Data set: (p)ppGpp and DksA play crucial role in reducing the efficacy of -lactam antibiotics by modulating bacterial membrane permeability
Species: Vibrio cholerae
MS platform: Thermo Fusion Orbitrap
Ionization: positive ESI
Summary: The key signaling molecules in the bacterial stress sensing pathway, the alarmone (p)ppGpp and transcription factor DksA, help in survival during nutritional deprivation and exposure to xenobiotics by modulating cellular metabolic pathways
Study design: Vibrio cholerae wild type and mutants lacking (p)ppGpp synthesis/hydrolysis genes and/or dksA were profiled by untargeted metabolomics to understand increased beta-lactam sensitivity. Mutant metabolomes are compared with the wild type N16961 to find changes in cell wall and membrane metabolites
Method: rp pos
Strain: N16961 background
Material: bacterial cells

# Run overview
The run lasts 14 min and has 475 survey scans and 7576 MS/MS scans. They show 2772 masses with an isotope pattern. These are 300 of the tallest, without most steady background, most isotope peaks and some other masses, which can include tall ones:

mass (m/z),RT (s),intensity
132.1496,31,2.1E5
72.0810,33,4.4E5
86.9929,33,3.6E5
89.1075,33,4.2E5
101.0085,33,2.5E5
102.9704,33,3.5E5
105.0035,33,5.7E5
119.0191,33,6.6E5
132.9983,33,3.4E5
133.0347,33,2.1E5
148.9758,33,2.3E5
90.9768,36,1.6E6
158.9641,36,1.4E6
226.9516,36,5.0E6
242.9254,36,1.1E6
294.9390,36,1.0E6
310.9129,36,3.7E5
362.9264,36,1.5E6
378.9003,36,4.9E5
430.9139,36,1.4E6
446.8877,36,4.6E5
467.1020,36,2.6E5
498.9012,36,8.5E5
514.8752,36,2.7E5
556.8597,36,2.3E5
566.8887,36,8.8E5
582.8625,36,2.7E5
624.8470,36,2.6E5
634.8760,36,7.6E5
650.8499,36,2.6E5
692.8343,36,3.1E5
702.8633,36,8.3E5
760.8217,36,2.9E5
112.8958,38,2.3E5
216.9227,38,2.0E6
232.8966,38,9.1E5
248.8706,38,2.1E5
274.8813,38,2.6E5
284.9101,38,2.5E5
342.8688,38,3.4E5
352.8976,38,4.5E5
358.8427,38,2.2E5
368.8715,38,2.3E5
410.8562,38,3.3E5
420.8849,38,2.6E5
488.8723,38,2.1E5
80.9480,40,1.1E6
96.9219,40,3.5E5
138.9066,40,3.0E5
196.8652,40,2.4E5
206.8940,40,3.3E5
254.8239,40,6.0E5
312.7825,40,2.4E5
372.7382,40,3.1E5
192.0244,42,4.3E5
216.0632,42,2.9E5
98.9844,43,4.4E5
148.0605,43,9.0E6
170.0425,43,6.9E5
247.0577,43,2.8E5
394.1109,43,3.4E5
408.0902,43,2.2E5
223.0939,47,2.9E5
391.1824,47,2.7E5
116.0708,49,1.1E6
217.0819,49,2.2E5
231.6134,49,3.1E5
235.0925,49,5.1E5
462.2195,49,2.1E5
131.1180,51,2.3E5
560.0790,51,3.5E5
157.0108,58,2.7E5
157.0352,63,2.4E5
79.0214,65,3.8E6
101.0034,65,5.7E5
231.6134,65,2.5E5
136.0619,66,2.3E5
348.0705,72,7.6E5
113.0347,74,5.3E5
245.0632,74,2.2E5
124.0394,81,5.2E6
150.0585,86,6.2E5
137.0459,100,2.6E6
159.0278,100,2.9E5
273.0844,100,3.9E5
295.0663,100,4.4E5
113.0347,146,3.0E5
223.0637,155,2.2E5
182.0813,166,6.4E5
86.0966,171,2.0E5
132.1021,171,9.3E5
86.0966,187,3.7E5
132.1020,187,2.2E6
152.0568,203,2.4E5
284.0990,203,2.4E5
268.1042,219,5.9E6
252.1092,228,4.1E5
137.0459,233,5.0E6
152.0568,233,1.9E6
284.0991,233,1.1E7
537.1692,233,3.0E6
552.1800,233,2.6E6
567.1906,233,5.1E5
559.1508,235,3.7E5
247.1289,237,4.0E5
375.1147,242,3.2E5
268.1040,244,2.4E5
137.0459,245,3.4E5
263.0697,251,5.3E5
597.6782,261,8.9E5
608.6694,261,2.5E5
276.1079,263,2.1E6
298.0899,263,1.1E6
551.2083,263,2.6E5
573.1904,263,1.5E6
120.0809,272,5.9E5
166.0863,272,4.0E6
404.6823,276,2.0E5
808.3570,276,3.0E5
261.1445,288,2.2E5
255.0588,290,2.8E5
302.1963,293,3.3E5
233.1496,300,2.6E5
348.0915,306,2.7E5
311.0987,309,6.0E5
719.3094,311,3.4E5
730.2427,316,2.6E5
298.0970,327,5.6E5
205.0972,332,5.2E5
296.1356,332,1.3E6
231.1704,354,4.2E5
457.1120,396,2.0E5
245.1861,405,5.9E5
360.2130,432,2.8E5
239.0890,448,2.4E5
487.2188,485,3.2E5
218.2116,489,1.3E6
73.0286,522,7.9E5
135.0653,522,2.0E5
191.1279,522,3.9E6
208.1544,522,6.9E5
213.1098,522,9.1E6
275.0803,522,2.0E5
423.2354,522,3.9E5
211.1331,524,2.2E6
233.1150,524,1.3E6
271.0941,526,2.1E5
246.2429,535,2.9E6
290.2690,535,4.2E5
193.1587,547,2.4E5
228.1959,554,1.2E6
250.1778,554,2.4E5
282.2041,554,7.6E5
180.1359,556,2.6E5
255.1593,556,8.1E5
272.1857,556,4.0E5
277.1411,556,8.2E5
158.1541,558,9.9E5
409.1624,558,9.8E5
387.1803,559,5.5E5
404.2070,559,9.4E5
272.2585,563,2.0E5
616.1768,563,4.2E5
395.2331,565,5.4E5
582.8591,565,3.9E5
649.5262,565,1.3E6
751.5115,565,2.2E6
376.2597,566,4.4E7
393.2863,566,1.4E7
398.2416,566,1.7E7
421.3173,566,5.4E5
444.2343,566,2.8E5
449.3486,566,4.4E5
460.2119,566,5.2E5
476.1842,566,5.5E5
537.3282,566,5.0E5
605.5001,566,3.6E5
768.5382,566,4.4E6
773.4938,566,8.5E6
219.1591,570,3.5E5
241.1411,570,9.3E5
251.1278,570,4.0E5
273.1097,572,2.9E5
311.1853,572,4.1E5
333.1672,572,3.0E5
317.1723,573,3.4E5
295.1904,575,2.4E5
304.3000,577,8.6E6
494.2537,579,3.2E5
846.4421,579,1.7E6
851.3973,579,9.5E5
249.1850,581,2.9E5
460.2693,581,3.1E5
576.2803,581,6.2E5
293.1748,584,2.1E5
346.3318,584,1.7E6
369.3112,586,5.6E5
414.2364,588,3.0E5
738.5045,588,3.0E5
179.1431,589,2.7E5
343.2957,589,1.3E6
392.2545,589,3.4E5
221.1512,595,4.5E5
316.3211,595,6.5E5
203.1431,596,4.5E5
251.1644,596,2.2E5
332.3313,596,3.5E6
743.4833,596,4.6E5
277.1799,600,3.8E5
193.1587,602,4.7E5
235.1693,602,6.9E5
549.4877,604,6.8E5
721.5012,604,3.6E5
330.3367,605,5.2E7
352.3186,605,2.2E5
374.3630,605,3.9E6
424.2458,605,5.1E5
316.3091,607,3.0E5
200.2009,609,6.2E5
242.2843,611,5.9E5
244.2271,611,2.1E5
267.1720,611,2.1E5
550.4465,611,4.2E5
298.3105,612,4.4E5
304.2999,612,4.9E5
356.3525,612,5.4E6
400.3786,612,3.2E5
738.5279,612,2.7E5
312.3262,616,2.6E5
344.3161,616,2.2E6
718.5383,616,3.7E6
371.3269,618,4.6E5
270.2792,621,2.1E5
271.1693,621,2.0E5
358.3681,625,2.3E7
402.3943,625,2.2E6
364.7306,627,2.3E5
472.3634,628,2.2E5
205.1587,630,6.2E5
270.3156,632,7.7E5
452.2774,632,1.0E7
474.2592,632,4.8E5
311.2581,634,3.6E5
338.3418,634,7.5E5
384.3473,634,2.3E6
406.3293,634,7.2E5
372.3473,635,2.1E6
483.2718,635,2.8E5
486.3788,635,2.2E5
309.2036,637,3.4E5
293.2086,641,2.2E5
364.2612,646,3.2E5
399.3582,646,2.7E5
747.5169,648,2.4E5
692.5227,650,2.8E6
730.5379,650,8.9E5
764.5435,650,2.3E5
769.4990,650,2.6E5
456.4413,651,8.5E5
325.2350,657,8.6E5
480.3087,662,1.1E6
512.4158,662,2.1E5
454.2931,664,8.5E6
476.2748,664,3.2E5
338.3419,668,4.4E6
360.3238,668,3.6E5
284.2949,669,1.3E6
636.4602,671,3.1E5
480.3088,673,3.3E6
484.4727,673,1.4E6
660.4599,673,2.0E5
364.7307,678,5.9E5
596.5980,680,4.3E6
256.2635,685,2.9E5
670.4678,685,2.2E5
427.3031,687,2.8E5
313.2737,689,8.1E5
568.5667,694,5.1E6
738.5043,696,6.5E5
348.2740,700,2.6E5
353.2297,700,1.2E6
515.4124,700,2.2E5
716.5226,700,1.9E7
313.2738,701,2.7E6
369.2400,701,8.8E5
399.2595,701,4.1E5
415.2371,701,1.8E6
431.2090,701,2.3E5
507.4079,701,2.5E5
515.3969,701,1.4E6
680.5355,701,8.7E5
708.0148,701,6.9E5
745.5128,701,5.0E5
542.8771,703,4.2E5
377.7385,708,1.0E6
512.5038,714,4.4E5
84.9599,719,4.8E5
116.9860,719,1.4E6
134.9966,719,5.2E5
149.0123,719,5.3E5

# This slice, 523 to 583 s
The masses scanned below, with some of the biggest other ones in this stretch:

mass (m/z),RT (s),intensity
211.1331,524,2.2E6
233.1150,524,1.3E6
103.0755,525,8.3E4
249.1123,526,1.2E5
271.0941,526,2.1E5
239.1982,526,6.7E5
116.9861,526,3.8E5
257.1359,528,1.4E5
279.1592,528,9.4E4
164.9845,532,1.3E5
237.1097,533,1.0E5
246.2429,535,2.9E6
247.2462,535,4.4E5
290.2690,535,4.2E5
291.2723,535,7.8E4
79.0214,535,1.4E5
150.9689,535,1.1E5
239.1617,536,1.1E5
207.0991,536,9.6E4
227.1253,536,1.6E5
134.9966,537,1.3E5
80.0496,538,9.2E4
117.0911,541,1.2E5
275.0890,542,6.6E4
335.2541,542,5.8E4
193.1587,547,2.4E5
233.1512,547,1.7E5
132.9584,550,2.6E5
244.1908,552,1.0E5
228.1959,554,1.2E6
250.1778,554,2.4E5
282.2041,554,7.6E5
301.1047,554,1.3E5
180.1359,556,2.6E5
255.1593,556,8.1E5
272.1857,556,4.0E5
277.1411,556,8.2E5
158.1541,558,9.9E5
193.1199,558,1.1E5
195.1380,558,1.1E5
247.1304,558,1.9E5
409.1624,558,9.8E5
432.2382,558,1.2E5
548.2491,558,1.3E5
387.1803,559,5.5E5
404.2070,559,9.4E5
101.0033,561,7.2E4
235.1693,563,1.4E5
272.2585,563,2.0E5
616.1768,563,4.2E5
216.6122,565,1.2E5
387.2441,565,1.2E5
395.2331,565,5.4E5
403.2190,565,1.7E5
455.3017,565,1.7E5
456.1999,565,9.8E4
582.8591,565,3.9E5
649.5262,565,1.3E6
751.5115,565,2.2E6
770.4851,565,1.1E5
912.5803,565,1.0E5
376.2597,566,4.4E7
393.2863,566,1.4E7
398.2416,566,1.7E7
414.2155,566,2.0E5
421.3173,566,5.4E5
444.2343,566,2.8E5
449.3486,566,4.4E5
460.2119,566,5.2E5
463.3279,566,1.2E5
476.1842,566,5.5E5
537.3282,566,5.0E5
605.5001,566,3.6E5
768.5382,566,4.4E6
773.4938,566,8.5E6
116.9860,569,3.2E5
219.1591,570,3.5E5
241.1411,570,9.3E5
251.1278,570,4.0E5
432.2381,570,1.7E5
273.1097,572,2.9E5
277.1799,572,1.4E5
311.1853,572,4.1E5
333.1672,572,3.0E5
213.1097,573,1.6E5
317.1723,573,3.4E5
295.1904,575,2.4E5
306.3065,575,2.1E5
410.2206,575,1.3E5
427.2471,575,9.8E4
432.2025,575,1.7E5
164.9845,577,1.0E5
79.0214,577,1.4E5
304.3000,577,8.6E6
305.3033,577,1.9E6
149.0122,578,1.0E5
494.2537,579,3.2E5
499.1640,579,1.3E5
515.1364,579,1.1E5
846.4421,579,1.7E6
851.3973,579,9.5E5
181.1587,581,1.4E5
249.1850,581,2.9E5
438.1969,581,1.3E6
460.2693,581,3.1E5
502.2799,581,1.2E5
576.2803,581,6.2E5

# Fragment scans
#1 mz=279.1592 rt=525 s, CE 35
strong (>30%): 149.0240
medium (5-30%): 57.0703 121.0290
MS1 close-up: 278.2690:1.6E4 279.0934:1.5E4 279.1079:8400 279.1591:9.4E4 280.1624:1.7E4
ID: Likely Dibutyl phthalate, CCCCOC(=O)c1ccccc1C(=O)OCCCC or a close isomer (C16H22O4, [M+H]+). Confidence 0.82. Likely class: Benzene and substituted derivatives.
Annotated peaks:
m/z 57.0703 C4H9+
m/z 121.0290 C7H5O2+
m/z 149.0240 C8H5O3+

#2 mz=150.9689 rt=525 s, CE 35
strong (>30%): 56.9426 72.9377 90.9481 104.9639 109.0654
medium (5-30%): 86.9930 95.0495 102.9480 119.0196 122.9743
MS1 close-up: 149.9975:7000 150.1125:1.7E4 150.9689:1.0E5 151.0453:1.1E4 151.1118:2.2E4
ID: Reads as inorganic or metal-containing ion. Confidence 0.80.

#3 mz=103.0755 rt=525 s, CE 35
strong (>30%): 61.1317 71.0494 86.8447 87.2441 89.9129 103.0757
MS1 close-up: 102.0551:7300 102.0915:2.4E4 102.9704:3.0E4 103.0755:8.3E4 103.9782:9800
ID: The ion is C5H11O2+. This scan alone may not settle the call. Some main peaks are unassigned, so the spectrum may be mixed.

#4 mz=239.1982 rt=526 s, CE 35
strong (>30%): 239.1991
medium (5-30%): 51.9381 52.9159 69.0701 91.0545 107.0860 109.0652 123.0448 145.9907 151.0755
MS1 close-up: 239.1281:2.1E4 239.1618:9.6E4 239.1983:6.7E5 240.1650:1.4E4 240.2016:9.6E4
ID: Best ion formula, uncertain: C13H28NaO2+.

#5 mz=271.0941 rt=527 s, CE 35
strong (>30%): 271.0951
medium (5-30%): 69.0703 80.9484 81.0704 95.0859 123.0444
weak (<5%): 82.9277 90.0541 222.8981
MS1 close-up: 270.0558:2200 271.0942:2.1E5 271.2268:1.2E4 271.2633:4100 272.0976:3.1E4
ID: Best ion formula, uncertain: C14H16NaO4+. This scan alone may not settle the call. Confidence 0.83.
Annotated peaks:
m/z 69.0703 C5H9+
m/z 81.0704 C6H9+
m/z 95.0859 C7H11+
m/z 123.0444 C7H7O2+
m/z 271.0951 C14H16NaO4+ (precursor)

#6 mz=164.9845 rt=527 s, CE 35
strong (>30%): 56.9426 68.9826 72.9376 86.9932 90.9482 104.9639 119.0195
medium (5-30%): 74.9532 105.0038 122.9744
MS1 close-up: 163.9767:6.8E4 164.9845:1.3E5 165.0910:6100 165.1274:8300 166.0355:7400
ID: Reads as inorganic or metal-containing ion. Confidence 0.80.

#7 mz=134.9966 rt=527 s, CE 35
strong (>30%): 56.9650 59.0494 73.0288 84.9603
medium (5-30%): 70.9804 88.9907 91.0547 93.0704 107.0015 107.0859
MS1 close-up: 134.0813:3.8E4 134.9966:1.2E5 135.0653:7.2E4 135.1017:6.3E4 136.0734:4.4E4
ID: Reads as metal adduct ion. This scan alone may not settle the call. Confidence 0.83. The spectrum may be mixed.

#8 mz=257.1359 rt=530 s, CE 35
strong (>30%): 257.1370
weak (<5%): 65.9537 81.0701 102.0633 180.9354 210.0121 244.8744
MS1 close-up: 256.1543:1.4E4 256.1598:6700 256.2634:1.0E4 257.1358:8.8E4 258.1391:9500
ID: The ion is C11H22NaO5+. Another ion of the same compound would help confirm this.

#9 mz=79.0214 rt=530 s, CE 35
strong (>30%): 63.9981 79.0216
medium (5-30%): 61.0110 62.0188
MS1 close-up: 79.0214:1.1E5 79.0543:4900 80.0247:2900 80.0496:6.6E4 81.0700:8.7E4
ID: C2H6OS, seen as [M+H]+; assigned to Dimethyl sulfoxide, C[S+](C)[O-]. Confidence 0.90.
Annotated peaks:
m/z 61.0110 C2H5S+ (loss of H2O)
m/z 79.0216 C2H7OS+ (precursor)
Chance of each structure for C2H6OS [M+H]+:
Dimethyl sulfoxide, C[S+](C)[O-] 0.90
none of these 0.10

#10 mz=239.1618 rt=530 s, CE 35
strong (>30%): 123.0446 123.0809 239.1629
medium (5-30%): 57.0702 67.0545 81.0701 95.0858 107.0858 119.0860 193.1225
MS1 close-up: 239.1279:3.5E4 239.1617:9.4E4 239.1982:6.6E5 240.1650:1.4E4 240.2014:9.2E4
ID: Best ion formula, uncertain: C12H24NaO3+. Confidence 0.51. The spectrum may be mixed.
Annotated peaks:
m/z 57.0702 C4H9+
m/z 67.0545 C5H7+
m/z 81.0701 C6H9+
m/z 95.0858 C7H11+
m/z 107.0858 C8H11+
m/z 119.0860 C9H11+
m/z 123.0809 C8H11O+
m/z 239.1629 C12H24NaO3+ (precursor)

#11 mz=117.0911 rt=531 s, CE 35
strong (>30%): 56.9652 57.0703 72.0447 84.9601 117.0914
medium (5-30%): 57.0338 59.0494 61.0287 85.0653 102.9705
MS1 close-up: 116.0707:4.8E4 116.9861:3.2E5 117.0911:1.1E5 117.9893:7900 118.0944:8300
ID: Likely formula C6H12O2 ([M+H]+, ion C6H13O2+). The spectrum may be mixed.

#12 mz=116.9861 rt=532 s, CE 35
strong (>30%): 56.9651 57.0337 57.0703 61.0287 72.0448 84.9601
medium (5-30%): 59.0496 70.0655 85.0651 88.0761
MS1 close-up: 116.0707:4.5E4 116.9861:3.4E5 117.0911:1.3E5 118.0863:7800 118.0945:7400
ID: Reads as inorganic or metal-containing ion. This scan alone may not settle the call. Confidence 0.78.

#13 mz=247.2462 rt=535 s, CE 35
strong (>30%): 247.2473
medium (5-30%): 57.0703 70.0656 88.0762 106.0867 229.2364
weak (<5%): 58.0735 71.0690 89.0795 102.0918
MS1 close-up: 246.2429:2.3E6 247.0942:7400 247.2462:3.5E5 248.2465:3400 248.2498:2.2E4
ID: Likely formula C14H31NO2 ([M+H]+, ion C14H32NO2+). What was isolated is the M+1 isotope of that ion. Confidence 0.87.

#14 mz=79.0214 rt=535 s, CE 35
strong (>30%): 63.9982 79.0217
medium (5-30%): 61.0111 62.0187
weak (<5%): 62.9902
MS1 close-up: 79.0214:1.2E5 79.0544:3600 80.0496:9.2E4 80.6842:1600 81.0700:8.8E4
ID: Likely Dimethyl sulfoxide, C[S+](C)[O-] or a close isomer (C2H6OS, [M+H]+). Confidence 0.78.
Annotated peaks:
m/z 61.0111 C2H5S+ (loss of H2O)
m/z 62.9902 CH3OS+ (loss of CH4)
m/z 79.0217 C2H7OS+ (precursor)
Chance of each structure for C2H6OS [M+H]+:
Dimethyl sulfoxide, C[S+](C)[O-] 0.46
none of these 0.54

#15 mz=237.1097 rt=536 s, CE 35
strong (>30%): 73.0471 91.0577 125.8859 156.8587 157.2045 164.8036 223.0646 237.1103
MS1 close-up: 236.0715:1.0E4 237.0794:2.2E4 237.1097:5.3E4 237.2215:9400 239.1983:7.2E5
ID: Reads as siloxane background ion. Confidence 0.95. The spectrum may be mixed.

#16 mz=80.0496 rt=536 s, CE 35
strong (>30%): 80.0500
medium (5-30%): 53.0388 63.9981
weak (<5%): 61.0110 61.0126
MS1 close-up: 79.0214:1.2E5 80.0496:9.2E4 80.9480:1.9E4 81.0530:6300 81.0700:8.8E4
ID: Best ion formula, uncertain: C5H6N+.

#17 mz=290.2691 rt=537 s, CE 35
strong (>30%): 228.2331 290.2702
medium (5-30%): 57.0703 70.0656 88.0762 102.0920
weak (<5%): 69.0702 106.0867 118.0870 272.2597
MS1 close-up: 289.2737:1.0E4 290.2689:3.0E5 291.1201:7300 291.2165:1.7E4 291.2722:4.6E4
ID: Tentatively 2-[decyl-[2-(2-hydroxyethoxy)ethyl]amino]ethanol, CCCCCCCCCCN(CCO)CCOCCO or a related isomer (C16H35NO3, [M+H]+). Confidence 0.69. Likely class: Organonitrogen compounds.
Annotated peaks:
m/z 57.0703 C4H9+
m/z 69.0702 C5H9+
m/z 70.0656 C4H8N+
m/z 88.0762 C4H10NO+
m/z 102.0920 C5H12NO+
m/z 106.0867 C4H12NO2+
m/z 118.0870 C5H12NO2+
m/z 228.2331 C14H30NO+ (loss of C2H6O2)
m/z 272.2597 C16H34NO2+ (loss of H2O)
m/z 290.2702 C16H36NO3+ (precursor)

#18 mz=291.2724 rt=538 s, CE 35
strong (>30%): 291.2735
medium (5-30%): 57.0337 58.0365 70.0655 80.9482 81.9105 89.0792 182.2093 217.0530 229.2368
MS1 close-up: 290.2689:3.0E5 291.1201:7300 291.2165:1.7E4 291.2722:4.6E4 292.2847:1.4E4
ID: Best ion formula, uncertain: C16H36NO3+. What was isolated is the M+1 isotope of that ion.

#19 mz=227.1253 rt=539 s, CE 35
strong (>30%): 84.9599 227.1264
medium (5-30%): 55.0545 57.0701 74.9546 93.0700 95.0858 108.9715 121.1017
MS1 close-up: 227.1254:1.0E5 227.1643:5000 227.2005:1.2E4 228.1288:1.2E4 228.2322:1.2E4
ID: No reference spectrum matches. No formula scored well. Fragments with one fitting formula: 57.0701 C4H9+, 55.0545 C4H7+.

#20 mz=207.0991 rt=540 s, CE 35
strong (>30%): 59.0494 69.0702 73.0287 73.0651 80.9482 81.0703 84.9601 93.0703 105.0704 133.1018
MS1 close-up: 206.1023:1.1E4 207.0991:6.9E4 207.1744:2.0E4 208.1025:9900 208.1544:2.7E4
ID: Best ion formula, uncertain: C10H16NaO3+. Another ion of the same compound would help confirm this. Confidence 0.82.
Annotated peaks:
m/z 59.0494 C3H7O+
m/z 69.0702 C5H9+
m/z 73.0287 C3H5O2+
m/z 73.0651 C4H9O+
m/z 81.0703 C6H9+
m/z 93.0703 C7H9+
m/z 105.0704 C8H9+
m/z 133.1018 C10H13+

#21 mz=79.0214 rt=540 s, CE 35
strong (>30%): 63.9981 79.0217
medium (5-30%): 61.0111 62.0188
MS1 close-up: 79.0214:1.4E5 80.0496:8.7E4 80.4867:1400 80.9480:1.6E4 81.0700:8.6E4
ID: Likely Dimethyl sulfoxide, C[S+](C)[O-] (C2H6OS, [M+H]+). This scan alone may not settle the call. Confidence 0.84.
Annotated peaks:
m/z 61.0111 C2H5S+ (loss of H2O)
m/z 79.0217 C2H7OS+ (precursor)
Chance of each structure for C2H6OS [M+H]+:
Dimethyl sulfoxide, C[S+](C)[O-] 0.84
none of these 0.16

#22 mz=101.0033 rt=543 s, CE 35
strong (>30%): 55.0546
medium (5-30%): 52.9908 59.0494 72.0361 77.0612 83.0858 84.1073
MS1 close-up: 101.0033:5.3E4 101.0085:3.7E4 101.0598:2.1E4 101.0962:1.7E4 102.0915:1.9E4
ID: The ion is C2H6NaOS+. Another ion of the same compound would help confirm this. Some main peaks are unassigned, so the spectrum may be mixed. The spectrum may be mixed.

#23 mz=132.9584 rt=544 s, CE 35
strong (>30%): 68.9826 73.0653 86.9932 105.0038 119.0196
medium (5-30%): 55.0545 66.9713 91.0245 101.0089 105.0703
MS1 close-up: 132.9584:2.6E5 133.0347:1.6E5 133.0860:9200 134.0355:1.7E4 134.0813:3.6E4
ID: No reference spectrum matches. No formula scored well.

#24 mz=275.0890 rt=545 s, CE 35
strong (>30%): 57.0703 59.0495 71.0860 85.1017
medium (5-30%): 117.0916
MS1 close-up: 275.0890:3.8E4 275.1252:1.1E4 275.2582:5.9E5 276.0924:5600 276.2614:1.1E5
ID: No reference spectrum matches. Candidate ion formulas, none certain: C13H16NaO5+ 0.33. Fragments with one fitting formula: 117.0916 C6H13O2+, 85.1017 C6H13+, 71.0860 C5H11+, 59.0495 C3H7O+, 57.0703 C4H9+. The spectrum may be mixed.

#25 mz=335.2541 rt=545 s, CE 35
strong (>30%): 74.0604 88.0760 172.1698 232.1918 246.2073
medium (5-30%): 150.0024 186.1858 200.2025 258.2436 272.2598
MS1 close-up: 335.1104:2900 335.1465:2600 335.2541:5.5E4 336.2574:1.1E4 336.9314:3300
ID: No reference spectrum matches. Candidate ion formulas, none certain: C16H35N2O5+ 0.26. Fragments with one fitting formula: 88.0760 C4H10NO+, 74.0604 C3H8NO+.

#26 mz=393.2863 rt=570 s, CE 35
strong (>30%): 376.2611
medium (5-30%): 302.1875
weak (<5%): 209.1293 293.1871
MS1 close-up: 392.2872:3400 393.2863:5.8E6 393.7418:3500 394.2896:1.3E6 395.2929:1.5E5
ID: Tentatively CC(C)(C)C(=O)Nc1cc(NC(=O)C(C)(C)C)cc(NC(=O)C(C)(C)C)c1 (C21H33N3O3, [M+NH4]+). Confidence 0.66. Likely class: Benzene and substituted derivatives.
Annotated peaks:
m/z 209.1293 C11H17N2O2+
m/z 293.1871 C16H25N2O3+
m/z 376.2611 C21H34N3O3+ (loss of NH3)
Chance of each structure for C21H33N3O3 [M+NH4]+:
CC(C)(C)C(=O)Nc1cc(NC(=O)C(C)(C)C)cc(NC(=O)C(C)(C)C)c1 0.66
N-[3,5-bis(2-methylbutanoylamino)phenyl]-2-methylbutanamide, CCC(C)C(=O)Nc1cc(NC(=O)C(C)CC)cc(NC(=O)C(C)CC)c1 0.05
none of these 0.29

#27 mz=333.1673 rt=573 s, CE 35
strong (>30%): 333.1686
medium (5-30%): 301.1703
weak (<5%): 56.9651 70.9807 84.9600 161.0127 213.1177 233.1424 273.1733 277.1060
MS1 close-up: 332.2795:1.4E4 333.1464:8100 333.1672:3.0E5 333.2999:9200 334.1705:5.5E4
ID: The ion is C17H26NaO5+. Another ion of the same compound would help confirm this.

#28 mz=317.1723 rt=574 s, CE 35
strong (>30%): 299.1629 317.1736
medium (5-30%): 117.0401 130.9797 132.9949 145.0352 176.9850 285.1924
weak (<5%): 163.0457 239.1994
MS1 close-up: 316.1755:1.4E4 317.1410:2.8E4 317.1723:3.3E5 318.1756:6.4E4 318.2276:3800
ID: Best ion formula, uncertain: C17H26NaO4+. Another ion of the same compound would help confirm this.

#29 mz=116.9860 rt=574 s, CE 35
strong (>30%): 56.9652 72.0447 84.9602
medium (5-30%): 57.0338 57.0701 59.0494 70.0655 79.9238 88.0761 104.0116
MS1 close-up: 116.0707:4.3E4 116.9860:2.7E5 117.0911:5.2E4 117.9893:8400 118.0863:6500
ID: Reads as inorganic or metal-containing ion. This scan alone may not settle the call. Confidence 0.78.

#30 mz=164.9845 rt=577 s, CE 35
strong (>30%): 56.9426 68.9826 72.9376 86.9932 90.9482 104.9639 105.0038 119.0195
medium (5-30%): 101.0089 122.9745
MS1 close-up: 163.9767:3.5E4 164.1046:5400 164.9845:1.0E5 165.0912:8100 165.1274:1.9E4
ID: Reads as inorganic or metal-containing ion. Confidence 0.80.

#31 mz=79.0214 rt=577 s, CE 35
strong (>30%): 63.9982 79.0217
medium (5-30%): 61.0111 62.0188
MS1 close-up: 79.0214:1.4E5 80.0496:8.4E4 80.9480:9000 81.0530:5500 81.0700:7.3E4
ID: C2H6OS, seen as [M+H]+; assigned to Dimethyl sulfoxide, C[S+](C)[O-]. Confidence 0.90.
Annotated peaks:
m/z 61.0111 C2H5S+ (loss of H2O)
m/z 79.0217 C2H7OS+ (precursor)
Chance of each structure for C2H6OS [M+H]+:
Dimethyl sulfoxide, C[S+](C)[O-] 0.90
none of these 0.10

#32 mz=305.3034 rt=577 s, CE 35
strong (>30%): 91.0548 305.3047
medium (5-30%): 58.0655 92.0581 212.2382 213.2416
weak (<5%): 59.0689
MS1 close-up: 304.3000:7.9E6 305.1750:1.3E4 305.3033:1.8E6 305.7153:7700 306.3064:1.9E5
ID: The ion is C21H38N+. What was isolated is the M+1 isotope of that ion. Confidence 0.96.

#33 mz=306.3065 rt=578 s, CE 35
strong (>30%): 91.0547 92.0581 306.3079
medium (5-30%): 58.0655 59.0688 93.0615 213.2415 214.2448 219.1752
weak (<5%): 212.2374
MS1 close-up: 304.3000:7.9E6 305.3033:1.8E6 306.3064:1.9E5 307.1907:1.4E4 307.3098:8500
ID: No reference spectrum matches. No formula scored well. Fragments with one fitting formula: 91.0547 C7H7+, 58.0655 C3H8N+.

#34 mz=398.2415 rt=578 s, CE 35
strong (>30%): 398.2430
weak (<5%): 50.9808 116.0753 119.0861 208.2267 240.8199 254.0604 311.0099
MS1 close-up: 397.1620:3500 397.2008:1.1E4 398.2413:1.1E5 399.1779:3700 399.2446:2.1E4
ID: Elutes with scan 26, and the two masses fit one molecule, C21H33N3O3, as [M+NH4]+ there and [M+Na]+ here. The ion is then C21H33N3NaO3+.

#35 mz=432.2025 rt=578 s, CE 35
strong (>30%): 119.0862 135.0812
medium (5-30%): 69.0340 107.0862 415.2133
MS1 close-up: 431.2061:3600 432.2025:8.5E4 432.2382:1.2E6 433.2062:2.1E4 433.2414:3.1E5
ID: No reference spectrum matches. No formula scored well. Fragments with one fitting formula: 135.0812 C9H11O+, 119.0862 C9H11+, 107.0862 C8H11+, 69.0340 C4H5O+. The spectrum may be mixed.

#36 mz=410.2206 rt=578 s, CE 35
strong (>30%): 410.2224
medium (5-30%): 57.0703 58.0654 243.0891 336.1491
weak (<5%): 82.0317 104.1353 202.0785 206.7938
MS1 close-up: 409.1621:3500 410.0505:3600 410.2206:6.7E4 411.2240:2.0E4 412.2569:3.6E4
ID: Tentatively Nufenoxole, Cc1nnc(C(CCN2CC3CCC2CC3)(c2ccccc2)c2ccccc2)o1 (C25H29N3O, [M+Na]+). Confidence 0.56.
Annotated peaks:
m/z 57.0703 C4H9+
m/z 58.0654 C3H8N+
m/z 202.0785 C16H10+•
m/z 336.1491 C21H19N3Na+ (loss of C4H10O)
m/z 410.2224 C25H29N3NaO+ (precursor)

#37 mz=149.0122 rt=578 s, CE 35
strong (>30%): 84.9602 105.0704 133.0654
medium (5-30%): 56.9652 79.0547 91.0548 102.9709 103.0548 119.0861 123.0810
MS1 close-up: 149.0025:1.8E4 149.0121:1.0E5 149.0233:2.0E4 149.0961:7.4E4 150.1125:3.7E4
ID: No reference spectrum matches. No formula scored well. The spectrum may be mixed.

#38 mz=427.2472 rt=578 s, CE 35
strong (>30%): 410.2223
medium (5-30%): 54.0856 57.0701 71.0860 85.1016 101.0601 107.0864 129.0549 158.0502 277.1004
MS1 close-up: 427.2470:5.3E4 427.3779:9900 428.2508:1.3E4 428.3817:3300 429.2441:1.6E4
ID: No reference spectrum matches. Candidate ion formulas, none certain: C21H36ClN4O3+ 0.63; C22H36KN4O2+ 0.14. Assuming C21H36ClN4O3+: assigned product ions: 410.2223 C21H33ClN3O3+, 129.0549 C6H9O3+, 107.0864 C8H11+, 101.0601 C5H9O2+, 85.1016 C6H13+, 71.0860 C5H11+, 57.0701 C4H9+. Neutral losses: NH3 to 410.2223.

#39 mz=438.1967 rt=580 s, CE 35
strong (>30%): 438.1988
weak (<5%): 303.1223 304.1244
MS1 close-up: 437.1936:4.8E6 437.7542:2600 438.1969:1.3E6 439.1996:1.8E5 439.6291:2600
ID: Best ion formula, uncertain: C24H30NaO6+. What was isolated is the M+1 isotope of that ion. Confidence 0.84.

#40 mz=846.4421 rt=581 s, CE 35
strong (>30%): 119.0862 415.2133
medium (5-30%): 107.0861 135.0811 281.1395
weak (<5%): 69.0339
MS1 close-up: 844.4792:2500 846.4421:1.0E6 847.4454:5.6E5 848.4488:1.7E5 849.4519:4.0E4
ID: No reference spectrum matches. No formula scored well. Fragments with one fitting formula: 135.0811 C9H11O+, 119.0862 C9H11+, 107.0861 C8H11+.

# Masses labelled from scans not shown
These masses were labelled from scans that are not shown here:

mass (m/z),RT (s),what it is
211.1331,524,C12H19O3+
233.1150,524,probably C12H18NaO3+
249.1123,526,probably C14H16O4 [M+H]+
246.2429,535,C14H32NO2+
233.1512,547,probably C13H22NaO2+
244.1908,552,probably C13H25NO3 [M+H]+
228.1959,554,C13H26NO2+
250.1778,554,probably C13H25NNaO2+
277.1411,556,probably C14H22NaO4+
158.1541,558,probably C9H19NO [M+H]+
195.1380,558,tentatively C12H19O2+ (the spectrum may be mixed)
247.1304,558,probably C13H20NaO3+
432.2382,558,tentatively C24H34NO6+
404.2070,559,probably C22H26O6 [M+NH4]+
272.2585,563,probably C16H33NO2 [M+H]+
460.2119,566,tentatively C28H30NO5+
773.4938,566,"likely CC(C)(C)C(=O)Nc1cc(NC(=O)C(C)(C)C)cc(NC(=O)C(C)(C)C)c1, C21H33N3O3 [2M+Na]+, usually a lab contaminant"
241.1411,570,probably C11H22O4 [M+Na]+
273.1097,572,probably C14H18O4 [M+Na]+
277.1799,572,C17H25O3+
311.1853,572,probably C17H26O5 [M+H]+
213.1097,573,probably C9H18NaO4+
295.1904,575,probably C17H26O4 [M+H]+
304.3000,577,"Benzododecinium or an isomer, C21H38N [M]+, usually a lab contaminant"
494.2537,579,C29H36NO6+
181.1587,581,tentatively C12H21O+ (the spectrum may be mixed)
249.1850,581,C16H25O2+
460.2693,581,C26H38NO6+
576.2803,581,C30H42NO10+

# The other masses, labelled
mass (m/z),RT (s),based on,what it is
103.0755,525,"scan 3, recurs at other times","probably C5H11O2+ (the spectrum may be mixed) (perhaps background, or a peak's tail)"
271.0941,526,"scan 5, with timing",probably [M+Na]+ of the molecule that gives 249.1123 (C14H16O4)
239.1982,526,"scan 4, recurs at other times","tentatively C13H28NaO2+ (perhaps background, or a peak's tail)"
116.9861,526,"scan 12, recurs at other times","probably an inorganic or metal-containing ion (perhaps background, or a peak's tail)"
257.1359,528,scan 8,probably C11H22NaO5+
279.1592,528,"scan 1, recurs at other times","likely Dibutyl phthalate or an isomer, C16H22O4 [M+H]+, usually a lab contaminant (perhaps background, or a peak's tail)"
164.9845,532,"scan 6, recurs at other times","probably an inorganic or metal-containing ion (perhaps background, or a peak's tail)"
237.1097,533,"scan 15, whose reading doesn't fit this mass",unknown
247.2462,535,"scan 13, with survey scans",probably an isotope peak of 246.2429
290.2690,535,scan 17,"tentatively 2-[decyl-[2-(2-hydroxyethoxy)ethyl]amino]ethanol or an isomer, C16H35NO3 [M+H]+, usually a lab contaminant"
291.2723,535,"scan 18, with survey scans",probably an isotope peak of 290.2690
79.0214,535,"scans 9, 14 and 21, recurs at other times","Dimethyl sulfoxide, C2H6OS [M+H]+, usually a lab contaminant (perhaps background, or a peak's tail)"
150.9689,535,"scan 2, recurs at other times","probably an inorganic or metal-containing ion (perhaps background, or a peak's tail)"
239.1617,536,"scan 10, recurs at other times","tentatively C12H24NaO3+ (the spectrum may be mixed) (perhaps background, or a peak's tail)"
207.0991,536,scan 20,tentatively C10H16NaO3+
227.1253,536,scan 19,unknown
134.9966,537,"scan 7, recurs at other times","probably a metal adduct ion (perhaps background, or a peak's tail)"
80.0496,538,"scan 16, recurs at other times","tentatively C5H6N+ (perhaps background, or a peak's tail)"
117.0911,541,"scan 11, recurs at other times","probably C6H12O2 [M+H]+ (the spectrum may be mixed) (perhaps background, or a peak's tail)"
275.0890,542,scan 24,unknown
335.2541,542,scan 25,unknown
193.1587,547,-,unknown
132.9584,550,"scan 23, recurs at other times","unknown (perhaps background, or a peak's tail)"
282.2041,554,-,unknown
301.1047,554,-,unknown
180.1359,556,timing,probably [M+Na]+ of the molecule that gives 158.1541 (C9H19NO)
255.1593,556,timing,probably [M+H]+ of the molecule that gives 277.1411 (C14H22O4)
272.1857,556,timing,probably [M+NH4]+ of the molecule that gives 277.1411 (C14H22O4)
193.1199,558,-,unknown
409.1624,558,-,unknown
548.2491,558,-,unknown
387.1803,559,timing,probably [M+H]+ of the molecule that gives 404.2070 (C22H26O6)
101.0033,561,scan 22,probably C2H6NaOS+ (the spectrum may be mixed)
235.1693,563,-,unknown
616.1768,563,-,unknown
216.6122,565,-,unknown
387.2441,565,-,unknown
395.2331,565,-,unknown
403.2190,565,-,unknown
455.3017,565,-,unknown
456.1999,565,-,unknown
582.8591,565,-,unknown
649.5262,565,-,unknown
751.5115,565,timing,"probably [2M+H]+ of the molecule that gives 773.4938 (C21H33N3O3), usually a lab contaminant"
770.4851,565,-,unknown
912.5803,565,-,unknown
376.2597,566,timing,"probably [M+H]+ of the molecule that gives 773.4938 (C21H33N3O3), usually a lab contaminant"
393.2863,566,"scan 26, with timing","probably [M+NH4]+ of the molecule that gives 773.4938 (C21H33N3O3), usually a lab contaminant"
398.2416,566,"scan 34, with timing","probably [M+Na]+ of the molecule that gives 773.4938 (C21H33N3O3), usually a lab contaminant"
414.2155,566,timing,"probably [M+K]+ of the molecule that gives 773.4938 (C21H33N3O3), usually a lab contaminant"
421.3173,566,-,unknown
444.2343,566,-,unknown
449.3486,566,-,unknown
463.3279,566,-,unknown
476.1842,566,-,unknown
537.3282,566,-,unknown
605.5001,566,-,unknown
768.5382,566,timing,"probably [2M+NH4]+ of the molecule that gives 773.4938 (C21H33N3O3), usually a lab contaminant"
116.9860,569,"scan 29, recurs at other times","probably an inorganic or metal-containing ion (perhaps background, or a peak's tail)"
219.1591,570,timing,probably [M+H]+ of the molecule that gives 241.1411 (C11H22O4)
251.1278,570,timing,probably [M+H]+ of the molecule that gives 273.1097 (C14H18O4)
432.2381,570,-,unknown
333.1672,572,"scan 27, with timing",probably [M+Na]+ of the molecule that gives 311.1853 (C17H26O5)
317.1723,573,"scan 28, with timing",probably [M+Na]+ of the molecule that gives 295.1904 (C17H26O4)
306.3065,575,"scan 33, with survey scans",probably an isotope peak of 304.3000
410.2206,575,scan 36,"tentatively Nufenoxole, C25H29N3O [M+Na]+"
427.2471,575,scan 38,unknown
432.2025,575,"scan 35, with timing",probably [M+2Na-H]+ of the molecule that gives 410.2206 (tentatively Nufenoxole)
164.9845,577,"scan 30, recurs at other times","probably an inorganic or metal-containing ion (perhaps background, or a peak's tail)"
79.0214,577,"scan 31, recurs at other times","Dimethyl sulfoxide, C2H6OS [M+H]+, usually a lab contaminant (perhaps background, or a peak's tail)"
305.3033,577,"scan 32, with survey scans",probably an isotope peak of 304.3000
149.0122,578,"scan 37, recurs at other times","unknown (perhaps background, or a peak's tail)"
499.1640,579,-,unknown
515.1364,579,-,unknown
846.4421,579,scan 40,unknown
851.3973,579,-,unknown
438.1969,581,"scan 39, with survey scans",probably an isotope peak of 437.1936
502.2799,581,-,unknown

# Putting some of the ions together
- At 526 s, 2 masses probably come from one molecule, C14H16O4: 249.1123 [M+H]+ and 271.0941 [M+Na]+.
- At 556 s, 3 masses probably come from one molecule, C14H22O4: 277.1411 [M+Na]+, 255.1593 [M+H]+ and 272.1857 [M+NH4]+.
- At 558 s, 2 masses probably come from one molecule, C9H19NO: 158.1541 [M+H]+ and 180.1359 [M+Na]+.
- At 559 s, 2 masses probably come from one molecule, C22H26O6: 404.2070 [M+NH4]+ and 387.1803 [M+H]+.
- At 566 s, 7 masses probably come from one molecule, likely CC(C)(C)C(=O)Nc1cc(NC(=O)C(C)(C)C)cc(NC(=O)C(C)(C)C)c1 (C21H33N3O3), usually a lab contaminant: 773.4938 [2M+Na]+, 376.2597 [M+H]+, 398.2416 [M+Na]+, 393.2863 [M+NH4]+, 414.2155 [M+K]+, 751.5115 [2M+H]+ and 768.5382 [2M+NH4]+.
- At 570 s, 2 masses probably come from one molecule, C11H22O4: 241.1411 [M+Na]+ and 219.1591 [M+H]+.
- At 572 s, 2 masses probably come from one molecule, C17H26O5: 311.1853 [M+H]+ and 333.1672 [M+Na]+.
- At 572 s, 2 masses probably come from one molecule, C14H18O4: 273.1097 [M+Na]+ and 251.1278 [M+H]+.
- At 575 s, 2 masses probably come from one molecule, tentatively Nufenoxole (C25H29N3O): 410.2206 [M+Na]+ and 432.2025 [M+2Na-H]+.
- At 575 s, 2 masses probably come from one molecule, C17H26O4: 295.1904 [M+H]+ and 317.1723 [M+Na]+.